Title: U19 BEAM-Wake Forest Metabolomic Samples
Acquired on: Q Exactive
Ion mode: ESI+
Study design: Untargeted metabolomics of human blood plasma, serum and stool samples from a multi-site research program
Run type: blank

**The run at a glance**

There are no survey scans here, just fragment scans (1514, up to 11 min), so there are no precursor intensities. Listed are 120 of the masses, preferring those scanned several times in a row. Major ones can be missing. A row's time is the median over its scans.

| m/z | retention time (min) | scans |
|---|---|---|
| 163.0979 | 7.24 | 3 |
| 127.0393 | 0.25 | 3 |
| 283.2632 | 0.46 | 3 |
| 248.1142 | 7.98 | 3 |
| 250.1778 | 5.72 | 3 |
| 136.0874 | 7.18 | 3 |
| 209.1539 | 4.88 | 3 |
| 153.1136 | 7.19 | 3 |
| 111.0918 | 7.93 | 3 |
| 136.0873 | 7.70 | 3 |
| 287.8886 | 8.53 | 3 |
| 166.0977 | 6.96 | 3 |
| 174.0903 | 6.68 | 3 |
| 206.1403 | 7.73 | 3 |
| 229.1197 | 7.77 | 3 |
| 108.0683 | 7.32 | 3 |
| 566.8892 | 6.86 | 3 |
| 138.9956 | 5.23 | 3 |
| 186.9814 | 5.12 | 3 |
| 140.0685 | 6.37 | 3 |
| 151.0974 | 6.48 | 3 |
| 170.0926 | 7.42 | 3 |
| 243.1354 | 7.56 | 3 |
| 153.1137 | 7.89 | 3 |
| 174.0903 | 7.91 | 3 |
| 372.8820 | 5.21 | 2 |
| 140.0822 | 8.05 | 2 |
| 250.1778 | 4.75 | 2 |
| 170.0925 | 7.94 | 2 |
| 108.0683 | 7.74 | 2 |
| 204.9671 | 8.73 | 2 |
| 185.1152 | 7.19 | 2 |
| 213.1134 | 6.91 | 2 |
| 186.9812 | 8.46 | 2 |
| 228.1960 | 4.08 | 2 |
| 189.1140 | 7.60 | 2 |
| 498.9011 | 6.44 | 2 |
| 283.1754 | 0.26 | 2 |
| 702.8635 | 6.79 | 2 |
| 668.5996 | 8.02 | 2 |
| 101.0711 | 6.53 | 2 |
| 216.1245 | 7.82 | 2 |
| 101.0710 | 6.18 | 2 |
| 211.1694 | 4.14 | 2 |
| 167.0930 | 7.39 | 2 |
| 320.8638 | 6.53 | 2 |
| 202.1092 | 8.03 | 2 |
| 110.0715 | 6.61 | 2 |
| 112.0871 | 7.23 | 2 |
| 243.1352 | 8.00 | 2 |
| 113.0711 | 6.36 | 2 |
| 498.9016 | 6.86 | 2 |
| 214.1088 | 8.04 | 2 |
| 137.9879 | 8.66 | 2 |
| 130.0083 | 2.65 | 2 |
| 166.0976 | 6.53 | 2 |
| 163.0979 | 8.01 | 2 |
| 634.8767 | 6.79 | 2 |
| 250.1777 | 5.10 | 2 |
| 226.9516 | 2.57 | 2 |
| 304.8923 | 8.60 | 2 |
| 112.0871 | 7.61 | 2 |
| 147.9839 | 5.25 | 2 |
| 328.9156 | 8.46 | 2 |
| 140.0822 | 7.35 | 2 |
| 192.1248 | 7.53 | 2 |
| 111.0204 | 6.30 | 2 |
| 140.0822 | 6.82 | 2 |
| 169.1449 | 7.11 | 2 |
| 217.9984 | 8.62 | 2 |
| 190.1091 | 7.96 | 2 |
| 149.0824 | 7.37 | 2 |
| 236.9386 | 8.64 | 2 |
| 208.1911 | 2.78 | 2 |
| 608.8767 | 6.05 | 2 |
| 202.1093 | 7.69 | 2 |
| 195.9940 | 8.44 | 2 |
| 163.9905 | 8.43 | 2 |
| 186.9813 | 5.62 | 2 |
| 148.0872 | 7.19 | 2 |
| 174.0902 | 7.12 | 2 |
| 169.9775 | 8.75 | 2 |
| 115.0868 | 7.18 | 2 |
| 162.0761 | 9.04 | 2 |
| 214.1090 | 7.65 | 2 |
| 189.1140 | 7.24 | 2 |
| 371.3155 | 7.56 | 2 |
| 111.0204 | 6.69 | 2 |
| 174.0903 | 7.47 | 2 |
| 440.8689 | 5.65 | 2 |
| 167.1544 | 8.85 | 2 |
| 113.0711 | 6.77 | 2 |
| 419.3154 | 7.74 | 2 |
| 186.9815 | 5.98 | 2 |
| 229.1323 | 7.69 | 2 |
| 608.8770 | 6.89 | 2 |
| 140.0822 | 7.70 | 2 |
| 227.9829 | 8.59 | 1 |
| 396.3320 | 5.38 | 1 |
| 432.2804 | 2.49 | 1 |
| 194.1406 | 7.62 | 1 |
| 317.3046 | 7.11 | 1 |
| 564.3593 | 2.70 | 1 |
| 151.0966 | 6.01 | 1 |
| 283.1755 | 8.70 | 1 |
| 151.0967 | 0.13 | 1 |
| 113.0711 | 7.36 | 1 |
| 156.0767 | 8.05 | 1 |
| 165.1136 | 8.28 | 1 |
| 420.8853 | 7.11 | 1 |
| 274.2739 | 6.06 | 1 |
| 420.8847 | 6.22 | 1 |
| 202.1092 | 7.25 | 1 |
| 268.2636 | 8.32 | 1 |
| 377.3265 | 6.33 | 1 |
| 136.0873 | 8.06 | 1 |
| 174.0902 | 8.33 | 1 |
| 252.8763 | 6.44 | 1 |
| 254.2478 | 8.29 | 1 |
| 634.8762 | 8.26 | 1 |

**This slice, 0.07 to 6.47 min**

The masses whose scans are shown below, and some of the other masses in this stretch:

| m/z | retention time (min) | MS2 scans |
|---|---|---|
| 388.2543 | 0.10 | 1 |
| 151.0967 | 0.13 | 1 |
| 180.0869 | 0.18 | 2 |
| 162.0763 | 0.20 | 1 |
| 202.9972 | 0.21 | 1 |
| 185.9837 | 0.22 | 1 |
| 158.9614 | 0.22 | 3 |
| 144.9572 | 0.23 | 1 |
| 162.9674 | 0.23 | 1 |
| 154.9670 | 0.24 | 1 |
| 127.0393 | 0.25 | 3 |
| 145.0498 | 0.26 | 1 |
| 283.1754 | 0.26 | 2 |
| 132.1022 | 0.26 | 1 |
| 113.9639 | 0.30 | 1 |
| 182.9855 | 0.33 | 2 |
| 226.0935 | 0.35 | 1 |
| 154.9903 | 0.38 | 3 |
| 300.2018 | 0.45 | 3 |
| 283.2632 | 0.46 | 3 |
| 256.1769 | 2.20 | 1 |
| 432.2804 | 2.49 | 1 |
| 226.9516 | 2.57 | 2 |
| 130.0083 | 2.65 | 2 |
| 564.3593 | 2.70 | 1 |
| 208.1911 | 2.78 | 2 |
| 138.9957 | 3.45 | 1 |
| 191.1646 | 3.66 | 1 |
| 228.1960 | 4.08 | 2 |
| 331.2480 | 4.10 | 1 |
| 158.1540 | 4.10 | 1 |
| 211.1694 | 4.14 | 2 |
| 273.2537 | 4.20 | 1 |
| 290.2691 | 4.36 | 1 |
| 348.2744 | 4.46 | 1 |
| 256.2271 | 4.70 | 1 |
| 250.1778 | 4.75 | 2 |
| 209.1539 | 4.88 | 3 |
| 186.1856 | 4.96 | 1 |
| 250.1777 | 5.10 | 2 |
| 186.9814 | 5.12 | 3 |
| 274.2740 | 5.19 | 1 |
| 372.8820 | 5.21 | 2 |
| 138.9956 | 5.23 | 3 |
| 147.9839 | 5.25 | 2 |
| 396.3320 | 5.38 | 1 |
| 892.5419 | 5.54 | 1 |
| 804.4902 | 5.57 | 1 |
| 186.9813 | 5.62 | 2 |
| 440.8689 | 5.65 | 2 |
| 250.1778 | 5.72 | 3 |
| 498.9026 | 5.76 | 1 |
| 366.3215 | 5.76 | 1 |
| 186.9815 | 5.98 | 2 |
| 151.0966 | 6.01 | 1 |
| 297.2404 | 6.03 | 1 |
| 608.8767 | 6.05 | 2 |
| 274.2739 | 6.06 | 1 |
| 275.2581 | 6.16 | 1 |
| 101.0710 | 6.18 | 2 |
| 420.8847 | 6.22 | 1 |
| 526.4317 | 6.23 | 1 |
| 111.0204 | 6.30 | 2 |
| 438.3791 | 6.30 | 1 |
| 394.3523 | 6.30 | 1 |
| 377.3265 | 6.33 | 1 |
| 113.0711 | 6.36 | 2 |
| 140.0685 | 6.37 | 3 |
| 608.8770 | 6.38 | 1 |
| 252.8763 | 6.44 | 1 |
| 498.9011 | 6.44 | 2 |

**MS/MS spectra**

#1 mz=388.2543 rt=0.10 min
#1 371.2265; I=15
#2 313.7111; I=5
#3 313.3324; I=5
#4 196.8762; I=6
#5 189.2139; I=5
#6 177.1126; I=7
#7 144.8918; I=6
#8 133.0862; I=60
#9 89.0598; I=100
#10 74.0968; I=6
Likely Octaethylene glycol, OCCOCCOCCOCCOCCOCCOCCOCCO or a close isomer (C16H34O9, [M+NH4]+). Class: Organooxygen compounds.
Ranked candidates for C16H34O9 [M+NH4]+: 44% Octaethylene glycol, OCCOCCOCCOCCOCCOCCOCCOCCO | 56% other
Peaks: 89.0598 C4H9O2+ | 133.0862 C6H13O3+ | 177.1126 C8H17O4+

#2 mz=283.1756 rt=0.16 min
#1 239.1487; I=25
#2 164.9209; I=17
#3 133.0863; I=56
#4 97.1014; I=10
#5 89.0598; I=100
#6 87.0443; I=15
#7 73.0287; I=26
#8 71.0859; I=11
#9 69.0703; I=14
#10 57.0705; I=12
Likely Hexaethylene glycol, OCCOCCOCCOCCOCCOCCO or a close isomer (C12H26O7, [M+H]+). Class: Organooxygen compounds.
Ranked candidates for C12H26O7 [M+H]+: 42% Hexaethylene glycol, OCCOCCOCCOCCOCCOCCO | 58% other
Peaks: 57.0705 C4H9+ | 69.0703 C5H9+ | 71.0859 C5H11+ | 73.0287 C3H5O2+ | 87.0443 C4H7O2+ | 89.0598 C4H9O2+ | 97.1014 C7H13+ | 133.0863 C6H13O3+ | 239.1487 C10H23O6+

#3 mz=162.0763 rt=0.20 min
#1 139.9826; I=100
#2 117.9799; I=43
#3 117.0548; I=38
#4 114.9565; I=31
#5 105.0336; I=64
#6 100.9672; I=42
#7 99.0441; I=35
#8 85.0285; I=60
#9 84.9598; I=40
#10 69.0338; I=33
Tentative composition C6H12NO4+. Some main peaks are unassigned, so the spectrum may be mixed.

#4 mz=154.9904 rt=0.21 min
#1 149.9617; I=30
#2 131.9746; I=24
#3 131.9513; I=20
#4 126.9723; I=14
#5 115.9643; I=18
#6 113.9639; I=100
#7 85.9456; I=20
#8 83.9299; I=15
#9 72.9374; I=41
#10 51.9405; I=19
Reads as inorganic or metal-containing ion.

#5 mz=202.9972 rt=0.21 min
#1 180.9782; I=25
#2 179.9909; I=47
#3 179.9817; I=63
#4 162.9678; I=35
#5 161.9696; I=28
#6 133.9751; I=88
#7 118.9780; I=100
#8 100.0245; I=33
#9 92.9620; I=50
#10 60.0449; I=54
Reads as inorganic or metal-containing ion.

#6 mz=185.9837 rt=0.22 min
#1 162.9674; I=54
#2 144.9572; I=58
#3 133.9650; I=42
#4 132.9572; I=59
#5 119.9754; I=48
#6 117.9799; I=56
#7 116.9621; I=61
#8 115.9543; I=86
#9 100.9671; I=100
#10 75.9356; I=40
Reads as inorganic or metal-containing ion.

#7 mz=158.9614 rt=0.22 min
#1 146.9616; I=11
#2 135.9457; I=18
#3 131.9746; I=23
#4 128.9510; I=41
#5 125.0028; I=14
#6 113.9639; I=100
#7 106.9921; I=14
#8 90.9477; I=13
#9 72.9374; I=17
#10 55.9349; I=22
Reads as salt cluster ion.

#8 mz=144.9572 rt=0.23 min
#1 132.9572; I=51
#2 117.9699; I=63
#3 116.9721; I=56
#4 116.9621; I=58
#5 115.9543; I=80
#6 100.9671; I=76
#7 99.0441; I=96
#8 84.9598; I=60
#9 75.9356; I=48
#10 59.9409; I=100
Reads as inorganic or metal-containing ion.

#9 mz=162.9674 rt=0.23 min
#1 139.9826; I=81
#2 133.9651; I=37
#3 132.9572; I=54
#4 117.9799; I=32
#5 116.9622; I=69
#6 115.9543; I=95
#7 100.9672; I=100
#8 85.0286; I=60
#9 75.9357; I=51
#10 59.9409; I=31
Reads as inorganic or metal-containing ion.

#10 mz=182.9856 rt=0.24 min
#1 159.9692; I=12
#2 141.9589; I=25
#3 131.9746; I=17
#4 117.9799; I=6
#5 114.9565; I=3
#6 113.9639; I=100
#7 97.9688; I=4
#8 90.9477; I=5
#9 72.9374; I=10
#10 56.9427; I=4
Reads as inorganic or metal-containing ion.

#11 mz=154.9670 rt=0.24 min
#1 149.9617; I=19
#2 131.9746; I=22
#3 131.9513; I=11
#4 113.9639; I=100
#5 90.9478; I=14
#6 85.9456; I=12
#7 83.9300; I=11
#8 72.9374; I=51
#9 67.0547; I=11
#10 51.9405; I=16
Reads as inorganic or metal-containing ion.

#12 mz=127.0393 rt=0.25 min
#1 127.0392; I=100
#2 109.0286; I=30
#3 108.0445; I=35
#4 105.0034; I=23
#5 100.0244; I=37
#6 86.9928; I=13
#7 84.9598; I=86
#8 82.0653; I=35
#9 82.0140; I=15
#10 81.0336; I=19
Composition C6H7O3+; not identified further. A better scan would help confirm this. Some main peaks are unassigned, so the spectrum may be mixed.

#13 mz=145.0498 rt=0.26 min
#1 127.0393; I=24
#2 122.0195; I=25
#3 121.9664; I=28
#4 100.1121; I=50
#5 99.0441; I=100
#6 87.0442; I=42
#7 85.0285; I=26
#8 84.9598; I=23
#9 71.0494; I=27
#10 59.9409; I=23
Composition C6H9O4+; not identified further. Some main peaks are unassigned, so the spectrum may be mixed.

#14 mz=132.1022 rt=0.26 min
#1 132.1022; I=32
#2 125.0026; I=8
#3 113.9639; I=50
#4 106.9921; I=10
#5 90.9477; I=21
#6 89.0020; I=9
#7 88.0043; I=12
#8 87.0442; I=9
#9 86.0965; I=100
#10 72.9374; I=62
C6H14NO2+; most likely C6H13NO2 as [M+H]+. No structure assigned. Some main peaks are unassigned, so the spectrum may be mixed.

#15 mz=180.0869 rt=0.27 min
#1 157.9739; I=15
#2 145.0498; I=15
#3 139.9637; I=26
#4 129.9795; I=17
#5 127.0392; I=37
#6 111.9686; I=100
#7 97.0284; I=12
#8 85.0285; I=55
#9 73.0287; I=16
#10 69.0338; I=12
Tentative composition C6H14NO5+. Some main peaks are unassigned, so the spectrum may be mixed.

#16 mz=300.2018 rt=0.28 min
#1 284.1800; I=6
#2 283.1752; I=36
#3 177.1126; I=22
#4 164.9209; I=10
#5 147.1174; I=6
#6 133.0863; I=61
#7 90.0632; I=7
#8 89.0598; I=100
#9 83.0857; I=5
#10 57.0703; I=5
Tentatively Hexaethylene glycol, OCCOCCOCCOCCOCCOCCO (C12H26O7, [M+NH4]+). Class: Organooxygen compounds.
Ranked candidates for C12H26O7 [M+NH4]+: 67% Hexaethylene glycol, OCCOCCOCCOCCOCCOCCO | 33% other
Peaks: 57.0703 C4H9+ | 83.0857 C6H11+ | 89.0598 C4H9O2+ | 133.0863 C6H13O3+ | 147.1174 C11H15+ | 283.1752 C12H27O7+

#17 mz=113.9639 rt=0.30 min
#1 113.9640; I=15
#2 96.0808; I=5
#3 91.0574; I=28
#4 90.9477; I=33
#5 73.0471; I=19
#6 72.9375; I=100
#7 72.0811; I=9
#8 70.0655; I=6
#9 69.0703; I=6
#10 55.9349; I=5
Likely iron adduct ion: FeC2H4NO+.

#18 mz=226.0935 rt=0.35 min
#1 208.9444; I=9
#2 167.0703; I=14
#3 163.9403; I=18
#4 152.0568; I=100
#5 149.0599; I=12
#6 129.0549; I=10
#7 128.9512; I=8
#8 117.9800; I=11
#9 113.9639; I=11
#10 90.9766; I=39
Tentatively Acyclovir, Nc1nc(O)c2ncn(COCCO)c2n1 or a related isomer (C8H11N5O3, [M+H]+). Class: Imidazopyrimidines.
Ranked candidates for C8H11N5O3 [M+H]+: 43% Acyclovir, Nc1nc(O)c2ncn(COCCO)c2n1 | 57% other
Peaks: 152.0568 C5H6N5O+

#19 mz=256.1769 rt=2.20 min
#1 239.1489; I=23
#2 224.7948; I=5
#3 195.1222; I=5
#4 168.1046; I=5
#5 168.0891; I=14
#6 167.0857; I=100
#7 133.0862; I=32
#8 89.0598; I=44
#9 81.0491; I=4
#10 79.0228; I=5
Tentative composition C10H26NO6+. Some main peaks are unassigned, so the spectrum may be mixed.

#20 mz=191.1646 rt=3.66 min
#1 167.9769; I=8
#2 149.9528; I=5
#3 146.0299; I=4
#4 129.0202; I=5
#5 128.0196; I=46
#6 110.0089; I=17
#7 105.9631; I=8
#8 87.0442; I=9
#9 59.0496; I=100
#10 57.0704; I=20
C10H23O3+; most likely C10H22O3 as [M+H]+. No structure assigned. Class: Organooxygen compounds.
Ranked candidates for C10H22O3 [M+H]+: 27% 1-(1-butoxypropan-2-yloxy)propan-2-ol, CCCCOCC(C)OCC(C)O | 5% 2-(2-butoxypropoxy)propan-1-ol, CCCCOC(C)COC(C)CO | 3% 3-(3-butoxypropoxy)propan-1-ol, CCCCOCCCOCCCO (in silico) | 3% 1-(2-butoxypropoxy)propan-2-ol, CCCCOC(C)COCC(C)O | 62% other
Peaks: 57.0704 C4H9+ | 59.0496 C3H7O+ | 87.0442 C4H7O2+

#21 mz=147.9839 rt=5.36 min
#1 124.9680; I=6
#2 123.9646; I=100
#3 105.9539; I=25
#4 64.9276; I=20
Reads as inorganic or metal-containing ion.

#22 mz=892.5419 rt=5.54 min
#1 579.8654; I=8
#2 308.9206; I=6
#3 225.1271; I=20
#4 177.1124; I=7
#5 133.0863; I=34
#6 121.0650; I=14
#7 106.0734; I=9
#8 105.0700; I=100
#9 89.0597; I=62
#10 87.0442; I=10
C48H78NO14+; most likely C48H74O14 as [M+NH4]+. No structure assigned. Class: Benzene and substituted derivatives.
Peaks: 87.0442 C4H7O2+ | 105.0700 C8H9+ | 121.0650 C8H9O+ | 225.1271 C16H17O+

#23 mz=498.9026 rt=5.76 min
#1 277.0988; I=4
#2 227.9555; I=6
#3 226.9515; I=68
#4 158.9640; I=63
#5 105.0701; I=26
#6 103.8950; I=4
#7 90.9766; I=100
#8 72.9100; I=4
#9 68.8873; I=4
Reads as salt cluster ion.

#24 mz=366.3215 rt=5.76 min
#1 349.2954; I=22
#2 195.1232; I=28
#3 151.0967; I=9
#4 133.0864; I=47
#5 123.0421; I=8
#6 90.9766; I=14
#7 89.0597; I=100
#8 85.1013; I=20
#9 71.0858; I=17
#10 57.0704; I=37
C19H44NO5+; most likely C19H40O5 as [M+NH4]+. No structure assigned. Class: Organooxygen compounds.
Ranked candidates for C19H40O5 [M+NH4]+: 50% 2-[2-[2-(2-undecoxyethoxy)ethoxy]ethoxy]ethanol, CCCCCCCCCCCOCCOCCOCCOCCO | 4% 2-[2-[2-[2-(9-methyldecoxy)ethoxy]ethoxy]ethoxy]ethanol, CC(C)CCCCCCCCOCCOCCOCCOCCO | 46% other
Peaks: 57.0704 C4H9+ | 71.0858 C5H11+ | 85.1013 C6H13+ | 151.0967 C6H15O4+ | 195.1232 C8H19O5+ | 349.2954 C19H41O5+

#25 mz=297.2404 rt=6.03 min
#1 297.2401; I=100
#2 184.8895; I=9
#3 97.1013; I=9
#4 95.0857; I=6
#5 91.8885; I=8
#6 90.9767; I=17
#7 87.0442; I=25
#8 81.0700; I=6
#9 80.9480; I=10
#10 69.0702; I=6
C16H34NaO3+; most likely C16H34O3 as [M+Na]+. No structure assigned. Class: Organooxygen compounds. Another ion of the same compound would help confirm this.
Peaks: 69.0702 C5H9+ | 81.0700 C6H9+ | 87.0442 C4H7O2+ | 95.0857 C7H11+ | 97.1013 C7H13+ | 297.2401 C16H34NaO3+ (precursor)

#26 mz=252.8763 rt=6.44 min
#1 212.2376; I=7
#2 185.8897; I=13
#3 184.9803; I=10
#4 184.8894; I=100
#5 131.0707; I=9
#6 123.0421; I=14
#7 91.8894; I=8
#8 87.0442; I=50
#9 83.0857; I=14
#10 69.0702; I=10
No confident formula. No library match.

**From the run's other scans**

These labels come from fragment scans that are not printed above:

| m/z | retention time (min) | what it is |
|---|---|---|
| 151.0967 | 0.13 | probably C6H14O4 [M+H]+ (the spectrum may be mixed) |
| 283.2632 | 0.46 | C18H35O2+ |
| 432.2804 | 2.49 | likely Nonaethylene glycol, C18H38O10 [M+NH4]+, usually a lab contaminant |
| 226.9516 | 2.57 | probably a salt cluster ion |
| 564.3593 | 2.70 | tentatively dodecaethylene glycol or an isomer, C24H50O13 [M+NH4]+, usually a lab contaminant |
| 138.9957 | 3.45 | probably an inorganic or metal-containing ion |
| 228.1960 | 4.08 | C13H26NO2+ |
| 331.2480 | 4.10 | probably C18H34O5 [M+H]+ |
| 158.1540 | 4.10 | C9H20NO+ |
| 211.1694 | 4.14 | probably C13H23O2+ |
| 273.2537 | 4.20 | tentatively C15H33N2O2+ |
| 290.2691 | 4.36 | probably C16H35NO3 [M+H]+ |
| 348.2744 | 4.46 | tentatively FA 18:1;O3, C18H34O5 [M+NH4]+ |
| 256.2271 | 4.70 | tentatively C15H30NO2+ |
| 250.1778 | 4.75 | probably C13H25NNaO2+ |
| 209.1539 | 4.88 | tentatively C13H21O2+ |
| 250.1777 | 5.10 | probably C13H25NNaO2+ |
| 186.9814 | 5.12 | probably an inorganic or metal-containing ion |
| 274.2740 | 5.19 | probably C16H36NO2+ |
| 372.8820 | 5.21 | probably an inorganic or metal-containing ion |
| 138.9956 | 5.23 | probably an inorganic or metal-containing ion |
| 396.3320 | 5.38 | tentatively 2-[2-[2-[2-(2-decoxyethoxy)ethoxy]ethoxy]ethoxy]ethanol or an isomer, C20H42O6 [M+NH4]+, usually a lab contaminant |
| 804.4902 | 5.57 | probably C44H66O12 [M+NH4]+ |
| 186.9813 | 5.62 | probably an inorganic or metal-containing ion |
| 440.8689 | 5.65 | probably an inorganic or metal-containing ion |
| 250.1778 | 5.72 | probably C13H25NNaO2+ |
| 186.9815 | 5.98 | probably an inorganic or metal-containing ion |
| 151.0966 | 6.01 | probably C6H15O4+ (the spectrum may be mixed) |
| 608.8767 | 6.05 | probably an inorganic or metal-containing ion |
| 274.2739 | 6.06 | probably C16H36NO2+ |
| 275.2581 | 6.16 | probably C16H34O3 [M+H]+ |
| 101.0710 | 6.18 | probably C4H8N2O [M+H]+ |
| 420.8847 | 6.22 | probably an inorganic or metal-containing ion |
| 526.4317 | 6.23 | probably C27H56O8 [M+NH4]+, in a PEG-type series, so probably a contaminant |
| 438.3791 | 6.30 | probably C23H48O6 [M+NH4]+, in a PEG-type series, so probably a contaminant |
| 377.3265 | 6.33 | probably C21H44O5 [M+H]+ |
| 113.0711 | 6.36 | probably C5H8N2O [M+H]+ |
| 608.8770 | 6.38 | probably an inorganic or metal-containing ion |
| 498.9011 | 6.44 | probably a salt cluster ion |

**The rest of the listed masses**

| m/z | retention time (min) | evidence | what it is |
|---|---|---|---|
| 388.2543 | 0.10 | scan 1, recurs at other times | likely Octaethylene glycol or an isomer, C16H34O9 [M+NH4]+, usually a lab contaminant (perhaps background, or a peak's tail) |
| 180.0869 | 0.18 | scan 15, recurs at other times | tentatively C6H14NO5+ (the spectrum may be mixed) (perhaps background, or a peak's tail) |
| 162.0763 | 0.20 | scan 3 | tentatively C6H12NO4+ (the spectrum may be mixed) |
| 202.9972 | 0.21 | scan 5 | probably an inorganic or metal-containing ion |
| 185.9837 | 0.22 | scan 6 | probably an inorganic or metal-containing ion |
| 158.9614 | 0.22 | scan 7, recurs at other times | probably a salt cluster ion (perhaps background, or a peak's tail) |
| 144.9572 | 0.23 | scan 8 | probably an inorganic or metal-containing ion |
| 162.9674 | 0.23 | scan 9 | probably an inorganic or metal-containing ion |
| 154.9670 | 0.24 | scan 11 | probably an inorganic or metal-containing ion |
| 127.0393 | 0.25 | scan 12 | probably C6H7O3+ (the spectrum may be mixed) |
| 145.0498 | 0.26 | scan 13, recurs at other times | probably C6H9O4+ (the spectrum may be mixed) (perhaps background, or a peak's tail) |
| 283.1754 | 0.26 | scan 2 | likely Hexaethylene glycol or an isomer, C12H26O7 [M+H]+, usually a lab contaminant |
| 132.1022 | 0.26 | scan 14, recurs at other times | probably C6H13NO2 [M+H]+ (the spectrum may be mixed) (perhaps background, or a peak's tail) |
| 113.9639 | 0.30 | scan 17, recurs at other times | probably an iron adduct ion (perhaps background, or a peak's tail) |
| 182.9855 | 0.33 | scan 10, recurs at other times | probably an inorganic or metal-containing ion (perhaps background, or a peak's tail) |
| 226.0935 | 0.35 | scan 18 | tentatively Acyclovir or an isomer, C8H11N5O3 [M+H]+ |
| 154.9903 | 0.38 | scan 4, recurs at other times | probably an inorganic or metal-containing ion (perhaps background, or a peak's tail) |
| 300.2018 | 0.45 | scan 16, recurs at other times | tentatively Hexaethylene glycol, C12H26O7 [M+NH4]+, usually a lab contaminant (perhaps background, or a peak's tail) |
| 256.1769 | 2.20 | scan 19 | tentatively C10H26NO6+ (the spectrum may be mixed) |
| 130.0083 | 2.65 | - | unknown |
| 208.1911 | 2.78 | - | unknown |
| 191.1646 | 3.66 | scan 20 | probably C10H22O3 [M+H]+ |
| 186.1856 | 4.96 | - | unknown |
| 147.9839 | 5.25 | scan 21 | probably an inorganic or metal-containing ion |
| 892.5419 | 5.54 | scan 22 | probably C48H74O14 [M+NH4]+ |
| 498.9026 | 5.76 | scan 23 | probably a salt cluster ion |
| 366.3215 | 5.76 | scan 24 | probably C19H40O5 [M+NH4]+ |
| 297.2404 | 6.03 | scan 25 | probably C16H34O3 [M+Na]+ |
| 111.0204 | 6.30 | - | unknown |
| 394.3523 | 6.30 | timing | probably [M+NH4]+ of the molecule that gives 377.3265 (C21H44O5) |
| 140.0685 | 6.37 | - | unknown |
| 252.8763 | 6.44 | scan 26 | unknown |

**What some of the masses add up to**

- At 6.33 min, 2 masses probably come from one molecule, C21H44O5: 377.3265 [M+H]+ and 394.3523 [M+NH4]+.